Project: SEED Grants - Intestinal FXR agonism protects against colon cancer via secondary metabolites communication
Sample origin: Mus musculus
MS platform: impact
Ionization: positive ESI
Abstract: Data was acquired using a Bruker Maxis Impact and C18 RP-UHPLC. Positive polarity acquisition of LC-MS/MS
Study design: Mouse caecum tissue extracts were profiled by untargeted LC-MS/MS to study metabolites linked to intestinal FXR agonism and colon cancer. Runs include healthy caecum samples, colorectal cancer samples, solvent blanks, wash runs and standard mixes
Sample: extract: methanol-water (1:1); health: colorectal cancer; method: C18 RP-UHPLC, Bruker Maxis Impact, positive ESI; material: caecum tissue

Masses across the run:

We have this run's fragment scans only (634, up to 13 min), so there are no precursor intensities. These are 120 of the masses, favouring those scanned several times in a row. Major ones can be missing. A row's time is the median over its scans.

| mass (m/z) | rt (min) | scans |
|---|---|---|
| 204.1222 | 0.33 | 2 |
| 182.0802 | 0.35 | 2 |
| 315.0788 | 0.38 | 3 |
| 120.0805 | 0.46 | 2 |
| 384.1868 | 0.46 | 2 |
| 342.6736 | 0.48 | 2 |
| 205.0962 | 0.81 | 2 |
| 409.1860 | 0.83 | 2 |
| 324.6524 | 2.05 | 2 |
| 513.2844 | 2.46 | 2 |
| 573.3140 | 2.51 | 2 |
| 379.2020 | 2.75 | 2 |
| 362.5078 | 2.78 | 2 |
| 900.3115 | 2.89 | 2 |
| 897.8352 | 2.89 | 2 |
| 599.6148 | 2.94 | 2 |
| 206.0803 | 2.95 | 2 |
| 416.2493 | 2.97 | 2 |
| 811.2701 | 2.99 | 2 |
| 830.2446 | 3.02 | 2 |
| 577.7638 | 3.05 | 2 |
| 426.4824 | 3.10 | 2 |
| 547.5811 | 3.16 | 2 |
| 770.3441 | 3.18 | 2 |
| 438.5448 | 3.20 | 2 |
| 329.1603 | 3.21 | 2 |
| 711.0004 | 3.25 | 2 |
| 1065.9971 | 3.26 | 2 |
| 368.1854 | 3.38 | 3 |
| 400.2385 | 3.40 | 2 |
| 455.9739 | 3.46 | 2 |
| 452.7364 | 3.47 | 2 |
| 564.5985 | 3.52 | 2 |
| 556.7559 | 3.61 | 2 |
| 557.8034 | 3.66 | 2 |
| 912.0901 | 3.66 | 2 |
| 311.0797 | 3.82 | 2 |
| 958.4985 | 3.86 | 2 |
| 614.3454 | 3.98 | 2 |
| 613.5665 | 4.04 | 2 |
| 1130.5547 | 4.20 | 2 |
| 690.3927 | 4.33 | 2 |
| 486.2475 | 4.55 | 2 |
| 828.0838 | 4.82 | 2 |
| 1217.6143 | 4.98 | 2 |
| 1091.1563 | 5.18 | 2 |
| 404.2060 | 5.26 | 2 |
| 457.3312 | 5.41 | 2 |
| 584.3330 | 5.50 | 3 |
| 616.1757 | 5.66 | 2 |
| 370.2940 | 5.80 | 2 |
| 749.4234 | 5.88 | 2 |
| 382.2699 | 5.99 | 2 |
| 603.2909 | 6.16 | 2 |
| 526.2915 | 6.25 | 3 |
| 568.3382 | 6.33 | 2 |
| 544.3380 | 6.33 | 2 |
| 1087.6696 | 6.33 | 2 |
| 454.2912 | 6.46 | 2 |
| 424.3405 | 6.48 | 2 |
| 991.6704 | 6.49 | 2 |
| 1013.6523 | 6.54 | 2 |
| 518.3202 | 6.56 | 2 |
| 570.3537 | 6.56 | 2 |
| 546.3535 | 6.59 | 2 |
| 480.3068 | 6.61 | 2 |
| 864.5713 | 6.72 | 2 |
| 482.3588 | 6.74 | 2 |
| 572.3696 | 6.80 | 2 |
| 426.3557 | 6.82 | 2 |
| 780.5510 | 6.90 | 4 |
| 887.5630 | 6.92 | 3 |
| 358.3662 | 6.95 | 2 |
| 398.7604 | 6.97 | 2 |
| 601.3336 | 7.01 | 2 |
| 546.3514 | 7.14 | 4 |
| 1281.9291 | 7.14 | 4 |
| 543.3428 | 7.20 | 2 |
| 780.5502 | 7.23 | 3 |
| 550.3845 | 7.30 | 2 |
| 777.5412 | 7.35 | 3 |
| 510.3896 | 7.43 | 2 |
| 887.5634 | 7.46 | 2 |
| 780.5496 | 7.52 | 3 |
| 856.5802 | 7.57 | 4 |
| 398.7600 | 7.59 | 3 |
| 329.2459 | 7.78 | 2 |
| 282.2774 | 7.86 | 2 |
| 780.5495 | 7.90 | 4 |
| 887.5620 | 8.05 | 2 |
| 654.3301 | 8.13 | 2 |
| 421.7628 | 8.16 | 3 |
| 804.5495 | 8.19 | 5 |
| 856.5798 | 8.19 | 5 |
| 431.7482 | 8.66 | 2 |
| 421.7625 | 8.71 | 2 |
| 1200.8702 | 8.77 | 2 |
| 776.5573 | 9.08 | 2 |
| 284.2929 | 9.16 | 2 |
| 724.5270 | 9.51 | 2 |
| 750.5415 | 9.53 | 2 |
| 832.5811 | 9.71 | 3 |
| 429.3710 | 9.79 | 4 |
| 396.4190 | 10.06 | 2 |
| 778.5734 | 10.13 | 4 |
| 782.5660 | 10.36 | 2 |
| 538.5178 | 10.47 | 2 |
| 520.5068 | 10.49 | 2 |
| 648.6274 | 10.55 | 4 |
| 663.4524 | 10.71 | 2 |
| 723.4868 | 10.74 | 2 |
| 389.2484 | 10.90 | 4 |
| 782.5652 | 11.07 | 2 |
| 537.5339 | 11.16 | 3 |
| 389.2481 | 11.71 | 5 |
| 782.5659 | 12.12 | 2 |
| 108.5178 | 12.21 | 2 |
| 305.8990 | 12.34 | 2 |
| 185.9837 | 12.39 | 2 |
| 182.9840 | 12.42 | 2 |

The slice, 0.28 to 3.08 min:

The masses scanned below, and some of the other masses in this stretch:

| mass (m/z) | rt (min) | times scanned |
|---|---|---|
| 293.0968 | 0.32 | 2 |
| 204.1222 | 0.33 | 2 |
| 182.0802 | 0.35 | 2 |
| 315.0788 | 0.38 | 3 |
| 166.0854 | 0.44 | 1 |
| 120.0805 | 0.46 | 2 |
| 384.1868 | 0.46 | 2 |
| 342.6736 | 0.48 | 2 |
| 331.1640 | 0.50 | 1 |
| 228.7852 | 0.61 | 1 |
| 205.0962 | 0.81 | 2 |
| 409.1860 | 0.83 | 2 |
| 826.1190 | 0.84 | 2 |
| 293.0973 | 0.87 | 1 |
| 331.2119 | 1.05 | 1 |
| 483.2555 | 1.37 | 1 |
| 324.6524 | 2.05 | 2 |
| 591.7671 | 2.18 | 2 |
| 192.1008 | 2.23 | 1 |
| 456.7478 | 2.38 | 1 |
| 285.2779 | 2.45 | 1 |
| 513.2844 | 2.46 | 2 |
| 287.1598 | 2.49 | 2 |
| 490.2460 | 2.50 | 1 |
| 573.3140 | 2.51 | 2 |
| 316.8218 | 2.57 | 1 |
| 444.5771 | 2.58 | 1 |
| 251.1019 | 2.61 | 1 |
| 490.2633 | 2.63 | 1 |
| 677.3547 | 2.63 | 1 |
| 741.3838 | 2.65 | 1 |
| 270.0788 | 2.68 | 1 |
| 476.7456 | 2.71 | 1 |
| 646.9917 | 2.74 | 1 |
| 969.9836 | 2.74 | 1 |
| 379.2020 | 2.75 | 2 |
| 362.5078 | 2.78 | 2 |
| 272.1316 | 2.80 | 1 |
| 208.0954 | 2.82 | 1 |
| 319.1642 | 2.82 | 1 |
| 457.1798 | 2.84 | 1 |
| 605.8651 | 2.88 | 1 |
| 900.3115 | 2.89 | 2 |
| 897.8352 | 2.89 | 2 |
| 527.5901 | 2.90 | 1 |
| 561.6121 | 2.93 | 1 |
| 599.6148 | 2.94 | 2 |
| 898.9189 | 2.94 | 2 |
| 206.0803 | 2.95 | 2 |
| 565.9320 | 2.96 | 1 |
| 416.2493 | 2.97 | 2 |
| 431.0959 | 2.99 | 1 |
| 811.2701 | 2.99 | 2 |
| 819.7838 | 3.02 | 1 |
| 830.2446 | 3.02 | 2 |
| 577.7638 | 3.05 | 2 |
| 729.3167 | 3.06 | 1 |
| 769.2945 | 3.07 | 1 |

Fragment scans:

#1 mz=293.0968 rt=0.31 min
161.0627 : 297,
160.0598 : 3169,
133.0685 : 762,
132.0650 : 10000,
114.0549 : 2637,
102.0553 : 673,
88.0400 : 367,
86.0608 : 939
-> Level 2: EDTA | C10H16N2O8 | [M+H]+ | O=C(O)CN(CCN(CC(=O)O)CC(=O)O)CC(=O)O Regioisomers cannot be ruled out by MS2.
Peak assignments: 102.0553: C4H8NO2+ | 114.0549: C5H8NO2+ | 132.0650: C5H10NO3+ | 160.0598: C6H10NO4+

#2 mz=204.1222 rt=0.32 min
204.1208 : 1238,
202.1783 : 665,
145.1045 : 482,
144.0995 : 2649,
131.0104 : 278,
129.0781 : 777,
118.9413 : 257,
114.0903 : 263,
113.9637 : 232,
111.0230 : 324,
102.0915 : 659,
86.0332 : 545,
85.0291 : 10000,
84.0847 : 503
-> The ion is C9H18NO4+. This scan alone may not settle the call.

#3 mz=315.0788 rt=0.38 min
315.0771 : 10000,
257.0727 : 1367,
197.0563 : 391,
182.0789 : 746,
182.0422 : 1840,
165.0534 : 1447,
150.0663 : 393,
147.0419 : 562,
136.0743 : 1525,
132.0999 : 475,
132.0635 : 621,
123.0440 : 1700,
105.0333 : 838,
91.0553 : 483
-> Appears at about the same time as scan 1, and together they fit one molecule, C10H16N2O8, as [M+H]+ there and [M+Na]+ here. Tentatively EDTA, O=C(O)CN(CCN(CC(=O)O)CC(=O)O)CC(=O)O (C10H16N2O8, [M+Na]+).
Peak assignments: 105.0333: C7H5O+ | 123.0440: C7H7O2+ | 136.0743: C8H10NO+ | 147.0419: C7H8NaO2+ | 150.0663: C9H10O2+• | 165.0534: C9H9O3+ | 182.0422: C6H9NNaO4+ | 182.0789: C7H13NNaO3+ | 257.0727: C8H14N2NaO6+ | 315.0771: precursor
Ranked candidates for C10H16N2O8 [M+Na]+: EDTA, O=C(O)CN(CCN(CC(=O)O)CC(=O)O)CC(=O)O 0.58 | other 0.42

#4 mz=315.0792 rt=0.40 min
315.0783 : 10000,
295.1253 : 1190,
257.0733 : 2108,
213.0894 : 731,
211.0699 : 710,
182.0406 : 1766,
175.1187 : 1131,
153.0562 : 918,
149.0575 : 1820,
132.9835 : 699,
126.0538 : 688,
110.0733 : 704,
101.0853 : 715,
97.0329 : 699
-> Comes out with scan 1, and the two masses fit one molecule, C10H16N2O8, as [M+H]+ there and [M+Na]+ here. Tentatively EDTA, O=C(O)CN(CCN(CC(=O)O)CC(=O)O)CC(=O)O (C10H16N2O8, [M+Na]+).

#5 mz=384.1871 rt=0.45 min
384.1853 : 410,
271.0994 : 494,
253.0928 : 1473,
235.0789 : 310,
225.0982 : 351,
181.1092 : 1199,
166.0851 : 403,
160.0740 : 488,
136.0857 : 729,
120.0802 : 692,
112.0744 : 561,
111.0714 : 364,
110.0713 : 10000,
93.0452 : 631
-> Ion C16H26N5O6+, likely [M+H]+ of C16H25N5O6; structure open. Likely class: Polypeptides.
Peak assignments: 93.0452: C5H5N2+ | 110.0713: C5H8N3+ | 112.0744: C6H10NO+ | 120.0802: C8H10N+ | 136.0857: C7H10N3+ | 166.0851: C9H12NO2+ | 181.1092: C10H15NO2+• | 253.0928: C10H13N4O4+ | 384.1853: precursor
Ranked candidates for C16H25N5O6 [M+H]+: CC(C)CC(NC(=O)C(CC(=O)O)NC(=O)C(N)Cc1cnc[nH]1)C(=O)O 0.07 | CCC(C)C(NC(=O)C(CC(=O)O)NC(=O)C(N)Cc1cnc[nH]1)C(=O)O 0.06 | other 0.87

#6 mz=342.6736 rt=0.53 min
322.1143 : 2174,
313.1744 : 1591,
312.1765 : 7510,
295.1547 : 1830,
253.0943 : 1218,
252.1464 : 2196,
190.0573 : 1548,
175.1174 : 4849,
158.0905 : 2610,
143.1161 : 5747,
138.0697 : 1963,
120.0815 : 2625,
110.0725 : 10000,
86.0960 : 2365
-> Fragments with one fitting formula: 86.0960 C5H12N+. Possible markers: 86.0960 (leucine or isoleucine immonium). Formula: undetermined. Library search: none.

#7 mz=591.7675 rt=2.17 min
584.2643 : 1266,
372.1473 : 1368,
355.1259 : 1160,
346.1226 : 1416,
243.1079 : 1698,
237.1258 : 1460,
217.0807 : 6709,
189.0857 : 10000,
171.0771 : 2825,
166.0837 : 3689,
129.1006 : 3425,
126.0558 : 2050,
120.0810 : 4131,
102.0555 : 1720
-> Fragments with one fitting formula: 120.0810 C8H10N+, 102.0555 C4H8NO2+. Possible markers: 120.0810 (phenylalanine immonium). Formula: undetermined. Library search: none.

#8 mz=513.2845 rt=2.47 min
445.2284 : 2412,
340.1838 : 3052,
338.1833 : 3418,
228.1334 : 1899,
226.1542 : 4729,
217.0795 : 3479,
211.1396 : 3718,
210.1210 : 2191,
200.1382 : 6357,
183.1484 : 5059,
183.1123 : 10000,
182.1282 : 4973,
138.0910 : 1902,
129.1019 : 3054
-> Fragments with one fitting formula: 138.0910 C8H12NO+, 129.1019 C6H13N2O+. Formula: undetermined. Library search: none.

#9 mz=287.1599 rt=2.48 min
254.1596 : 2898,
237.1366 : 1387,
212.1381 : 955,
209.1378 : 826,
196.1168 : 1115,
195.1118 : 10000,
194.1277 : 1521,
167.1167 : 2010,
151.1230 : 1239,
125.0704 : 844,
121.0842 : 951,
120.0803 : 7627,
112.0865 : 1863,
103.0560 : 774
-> Fragments with one fitting formula: 151.1230 C9H15N2+, 120.0803 C8H10N+, 112.0865 C5H10N3+. Possible markers: 120.0803 (phenylalanine immonium). Tentative formulas, best first: C14H19N6O+ 0.10. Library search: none.

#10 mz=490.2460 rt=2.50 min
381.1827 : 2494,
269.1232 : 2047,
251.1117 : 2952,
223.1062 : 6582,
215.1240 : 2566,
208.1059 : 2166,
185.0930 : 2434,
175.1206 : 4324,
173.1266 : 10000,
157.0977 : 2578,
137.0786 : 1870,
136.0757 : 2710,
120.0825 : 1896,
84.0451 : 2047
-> Fragments with one fitting formula: 136.0757 C8H10NO+. Possible markers: 136.0757 (tyrosine immonium). Formula: undetermined. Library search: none.

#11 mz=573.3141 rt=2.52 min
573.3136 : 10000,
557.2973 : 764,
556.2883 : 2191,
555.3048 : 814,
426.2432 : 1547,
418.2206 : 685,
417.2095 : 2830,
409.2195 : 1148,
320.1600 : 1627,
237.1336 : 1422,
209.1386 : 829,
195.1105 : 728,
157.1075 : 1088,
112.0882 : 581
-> Ion C27H41N8O6+, likely [M+H]+ of C27H40N8O6; structure open.
Peak assignments: 157.1075: C6H13N4O+ | 426.2432: C18H32N7O5+ | 555.3048: C27H39N8O5+ | 556.2883: C27H38N7O6+ | 573.3136: precursor
Ranked candidates for C27H40N8O6 [M+H]+: NC(N)=NCCCC(N)C(=O)N1CCCC1C(=O)N1CCCC1C(=O)NCC(=O)NC(Cc1ccccc1)C(=O)O 0.50 | other 0.50

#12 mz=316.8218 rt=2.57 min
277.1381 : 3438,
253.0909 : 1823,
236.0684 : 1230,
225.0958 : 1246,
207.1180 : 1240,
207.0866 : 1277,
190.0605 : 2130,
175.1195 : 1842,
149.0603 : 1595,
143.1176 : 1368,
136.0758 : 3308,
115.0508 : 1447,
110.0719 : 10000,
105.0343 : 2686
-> Formula: undetermined. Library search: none.

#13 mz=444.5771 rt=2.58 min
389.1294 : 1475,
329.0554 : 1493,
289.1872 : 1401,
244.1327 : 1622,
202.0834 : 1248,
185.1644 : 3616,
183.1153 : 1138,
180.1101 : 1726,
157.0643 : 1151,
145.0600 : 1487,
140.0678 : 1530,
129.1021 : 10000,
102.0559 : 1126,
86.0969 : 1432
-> Fragments with one fitting formula: 145.0600 C5H9N2O3+, 129.1021 C6H13N2O+, 86.0969 C5H12N+. Formula: undetermined. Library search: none.

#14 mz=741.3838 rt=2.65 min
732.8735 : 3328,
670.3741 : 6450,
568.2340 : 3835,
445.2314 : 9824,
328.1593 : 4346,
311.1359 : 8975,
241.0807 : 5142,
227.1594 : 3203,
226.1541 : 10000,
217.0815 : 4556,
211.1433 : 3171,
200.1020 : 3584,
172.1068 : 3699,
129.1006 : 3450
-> Fragments with one fitting formula: 172.1068 C7H14N3O2+. Formula: undetermined. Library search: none.

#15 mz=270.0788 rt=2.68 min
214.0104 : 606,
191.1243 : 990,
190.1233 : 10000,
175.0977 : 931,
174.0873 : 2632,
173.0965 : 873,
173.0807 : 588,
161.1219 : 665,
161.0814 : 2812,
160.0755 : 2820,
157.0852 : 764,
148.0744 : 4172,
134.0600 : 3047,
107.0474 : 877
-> The ion is C12H16NO4S+. This scan alone may not settle the call.

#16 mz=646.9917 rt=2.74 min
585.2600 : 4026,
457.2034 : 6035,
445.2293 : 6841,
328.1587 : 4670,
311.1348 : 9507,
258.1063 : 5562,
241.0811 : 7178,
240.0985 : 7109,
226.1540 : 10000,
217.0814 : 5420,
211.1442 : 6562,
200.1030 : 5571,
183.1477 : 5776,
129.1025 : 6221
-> Fragments with one fitting formula: 129.1025 C6H13N2O+. Formula: undetermined. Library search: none.

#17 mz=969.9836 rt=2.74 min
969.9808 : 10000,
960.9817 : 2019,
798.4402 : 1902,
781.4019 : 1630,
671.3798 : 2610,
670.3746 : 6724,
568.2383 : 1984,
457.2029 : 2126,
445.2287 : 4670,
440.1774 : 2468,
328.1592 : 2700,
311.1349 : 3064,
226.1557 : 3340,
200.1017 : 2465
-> Formula: undetermined. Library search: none.

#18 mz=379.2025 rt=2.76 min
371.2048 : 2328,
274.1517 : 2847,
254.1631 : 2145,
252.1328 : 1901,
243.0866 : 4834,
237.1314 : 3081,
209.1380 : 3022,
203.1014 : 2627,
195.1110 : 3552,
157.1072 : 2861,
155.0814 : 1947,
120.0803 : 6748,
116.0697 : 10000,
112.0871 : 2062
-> Fragments with one fitting formula: 157.1072 C6H13N4O+, 120.0803 C8H10N+, 116.0697 C5H10NO2+. Possible markers: 120.0803 (phenylalanine immonium). Formula: undetermined. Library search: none.

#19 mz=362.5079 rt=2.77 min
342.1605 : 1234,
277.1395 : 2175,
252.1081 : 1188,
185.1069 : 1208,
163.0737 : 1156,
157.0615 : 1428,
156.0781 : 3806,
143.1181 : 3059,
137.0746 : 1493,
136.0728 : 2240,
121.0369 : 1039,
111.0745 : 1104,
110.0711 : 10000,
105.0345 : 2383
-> Fragments with one fitting formula: 143.1181 C7H15N2O+. Formula: undetermined. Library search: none.

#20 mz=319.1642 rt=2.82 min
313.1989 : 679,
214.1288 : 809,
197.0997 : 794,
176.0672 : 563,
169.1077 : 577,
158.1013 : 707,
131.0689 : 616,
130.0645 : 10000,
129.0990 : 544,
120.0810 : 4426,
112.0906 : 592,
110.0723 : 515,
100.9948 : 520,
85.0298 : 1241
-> Ion C17H23N2O4+, likely [M+H]+ of C17H22N2O4; structure open.
Peak assignments: 120.0810: C8H10N+ | 130.0645: C9H8N+

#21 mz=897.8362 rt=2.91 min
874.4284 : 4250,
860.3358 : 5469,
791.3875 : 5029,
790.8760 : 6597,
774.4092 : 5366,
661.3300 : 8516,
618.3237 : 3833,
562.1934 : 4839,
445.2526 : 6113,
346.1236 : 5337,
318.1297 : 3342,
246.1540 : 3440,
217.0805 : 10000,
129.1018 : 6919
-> Fragments with one fitting formula: 129.1018 C6H13N2O+. Formula: undetermined. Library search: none.

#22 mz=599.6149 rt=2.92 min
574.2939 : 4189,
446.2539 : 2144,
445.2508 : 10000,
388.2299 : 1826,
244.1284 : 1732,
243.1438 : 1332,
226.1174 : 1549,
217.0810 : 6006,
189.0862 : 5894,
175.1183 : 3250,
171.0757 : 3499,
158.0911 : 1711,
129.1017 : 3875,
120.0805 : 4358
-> Fragments with one fitting formula: 171.0757 C7H11N2O3+, 158.0911 C6H12N3O2+, 120.0805 C8H10N+. Possible markers: 120.0805 (phenylalanine immonium). Formula: undetermined. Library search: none.

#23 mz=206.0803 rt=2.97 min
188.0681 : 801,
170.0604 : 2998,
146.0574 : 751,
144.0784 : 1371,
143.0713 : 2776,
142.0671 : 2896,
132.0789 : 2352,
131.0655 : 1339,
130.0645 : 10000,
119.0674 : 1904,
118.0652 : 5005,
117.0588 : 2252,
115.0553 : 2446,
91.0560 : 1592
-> The ion is C11H12NO3+. This scan alone may not settle the call.

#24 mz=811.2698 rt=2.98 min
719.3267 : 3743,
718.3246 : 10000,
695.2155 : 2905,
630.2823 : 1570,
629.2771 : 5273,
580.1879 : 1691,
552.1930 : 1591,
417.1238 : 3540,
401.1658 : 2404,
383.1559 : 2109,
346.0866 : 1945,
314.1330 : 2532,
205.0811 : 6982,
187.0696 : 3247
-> Formula: undetermined. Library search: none.

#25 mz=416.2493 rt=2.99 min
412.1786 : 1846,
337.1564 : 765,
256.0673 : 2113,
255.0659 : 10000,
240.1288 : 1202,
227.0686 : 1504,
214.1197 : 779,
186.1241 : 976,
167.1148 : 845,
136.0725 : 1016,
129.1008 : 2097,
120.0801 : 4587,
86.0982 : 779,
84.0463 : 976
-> The ion is C18H34N5O6+. This scan alone may not settle the call.

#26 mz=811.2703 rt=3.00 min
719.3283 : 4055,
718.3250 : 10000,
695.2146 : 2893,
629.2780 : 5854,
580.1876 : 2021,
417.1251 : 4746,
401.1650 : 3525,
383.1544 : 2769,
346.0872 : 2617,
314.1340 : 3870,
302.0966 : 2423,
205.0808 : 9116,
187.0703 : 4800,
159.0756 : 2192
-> Fragments with one fitting formula: 159.0756 C6H11N2O3+. Formula: undetermined. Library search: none.

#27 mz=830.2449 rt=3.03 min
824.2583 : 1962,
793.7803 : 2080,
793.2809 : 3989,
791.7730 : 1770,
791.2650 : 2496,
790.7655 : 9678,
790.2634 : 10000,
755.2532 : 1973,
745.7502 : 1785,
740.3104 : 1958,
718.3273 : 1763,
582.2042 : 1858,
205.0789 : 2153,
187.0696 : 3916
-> Formula: undetermined. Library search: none.

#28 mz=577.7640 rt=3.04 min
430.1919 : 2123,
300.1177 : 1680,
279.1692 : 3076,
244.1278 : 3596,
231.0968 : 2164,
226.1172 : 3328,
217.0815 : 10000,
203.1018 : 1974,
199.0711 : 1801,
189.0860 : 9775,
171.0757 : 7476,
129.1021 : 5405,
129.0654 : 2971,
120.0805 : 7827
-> Fragments with one fitting formula: 171.0757 C7H11N2O3+, 129.1021 C6H13N2O+, 129.0654 C5H9N2O2+, 120.0805 C8H10N+. Possible markers: 120.0805 (phenylalanine immonium). Formula: undetermined. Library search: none.

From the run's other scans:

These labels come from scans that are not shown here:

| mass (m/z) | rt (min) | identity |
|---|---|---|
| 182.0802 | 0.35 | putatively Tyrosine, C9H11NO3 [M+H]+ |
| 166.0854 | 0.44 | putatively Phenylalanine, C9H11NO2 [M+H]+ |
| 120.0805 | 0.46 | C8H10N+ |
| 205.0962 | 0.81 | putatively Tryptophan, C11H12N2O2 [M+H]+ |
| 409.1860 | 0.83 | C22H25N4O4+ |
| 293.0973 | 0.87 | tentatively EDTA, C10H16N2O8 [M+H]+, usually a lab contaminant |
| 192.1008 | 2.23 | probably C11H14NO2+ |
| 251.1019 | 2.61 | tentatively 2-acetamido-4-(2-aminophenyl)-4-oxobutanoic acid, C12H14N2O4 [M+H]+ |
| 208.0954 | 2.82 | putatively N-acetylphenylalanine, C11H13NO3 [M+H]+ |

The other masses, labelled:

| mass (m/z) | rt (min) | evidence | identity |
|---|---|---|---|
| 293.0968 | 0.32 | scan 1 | putatively EDTA, C10H16N2O8 [M+H]+, usually a lab contaminant |
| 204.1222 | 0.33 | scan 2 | probably C9H18NO4+ |
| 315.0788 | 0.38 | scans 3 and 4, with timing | probably [M+Na]+ of the molecule that gives 293.0968 (putatively EDTA), usually a lab contaminant |
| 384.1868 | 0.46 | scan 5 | probably C16H25N5O6 [M+H]+ |
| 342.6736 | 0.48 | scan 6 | no label |
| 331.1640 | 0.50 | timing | probably [2M+H]+ of the molecule that gives 166.0854 (putatively Phenylalanine) |
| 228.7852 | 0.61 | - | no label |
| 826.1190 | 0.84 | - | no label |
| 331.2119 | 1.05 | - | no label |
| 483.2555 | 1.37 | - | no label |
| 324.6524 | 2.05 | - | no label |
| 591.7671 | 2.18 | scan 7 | no label |
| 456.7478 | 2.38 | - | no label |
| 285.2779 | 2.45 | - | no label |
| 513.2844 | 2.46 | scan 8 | no label |
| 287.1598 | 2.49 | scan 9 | no label |
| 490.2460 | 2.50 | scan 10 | no label |
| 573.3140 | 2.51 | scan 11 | probably C27H40N8O6 [M+H]+ |
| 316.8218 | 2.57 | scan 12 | no label |
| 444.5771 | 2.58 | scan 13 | no label |
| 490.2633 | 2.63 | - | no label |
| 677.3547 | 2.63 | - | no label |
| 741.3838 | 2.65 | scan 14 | no label |
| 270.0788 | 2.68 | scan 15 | probably C12H16NO4S+ |
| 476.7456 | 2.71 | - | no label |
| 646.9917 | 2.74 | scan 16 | no label |
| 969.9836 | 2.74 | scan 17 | no label |
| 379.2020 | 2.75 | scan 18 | no label |
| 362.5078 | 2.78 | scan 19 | no label |
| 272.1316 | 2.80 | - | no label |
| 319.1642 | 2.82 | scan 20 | probably C17H22N2O4 [M+H]+ |
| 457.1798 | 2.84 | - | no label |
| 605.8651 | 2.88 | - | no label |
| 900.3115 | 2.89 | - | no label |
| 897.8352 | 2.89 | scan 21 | no label |
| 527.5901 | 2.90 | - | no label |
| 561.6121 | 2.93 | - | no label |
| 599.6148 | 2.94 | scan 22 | no label |
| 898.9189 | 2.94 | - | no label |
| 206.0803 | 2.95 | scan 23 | probably C11H12NO3+ |
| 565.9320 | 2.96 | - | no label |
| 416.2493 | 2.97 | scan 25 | probably C18H34N5O6+ |
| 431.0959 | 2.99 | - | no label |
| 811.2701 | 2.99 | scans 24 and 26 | no label |
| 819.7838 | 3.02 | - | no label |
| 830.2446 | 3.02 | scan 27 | no label |
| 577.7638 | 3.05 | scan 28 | no label |
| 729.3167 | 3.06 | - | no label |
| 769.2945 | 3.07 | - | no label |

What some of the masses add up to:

- At 0.32 min, 2 masses probably come from one molecule, putatively EDTA (C10H16N2O8), usually a lab contaminant: 293.0968 [M+H]+ and 315.0788 [M+Na]+.
- At 0.44 min, 2 masses probably come from one molecule, putatively Phenylalanine (C9H11NO2): 166.0854 [M+H]+ and 331.1640 [2M+H]+.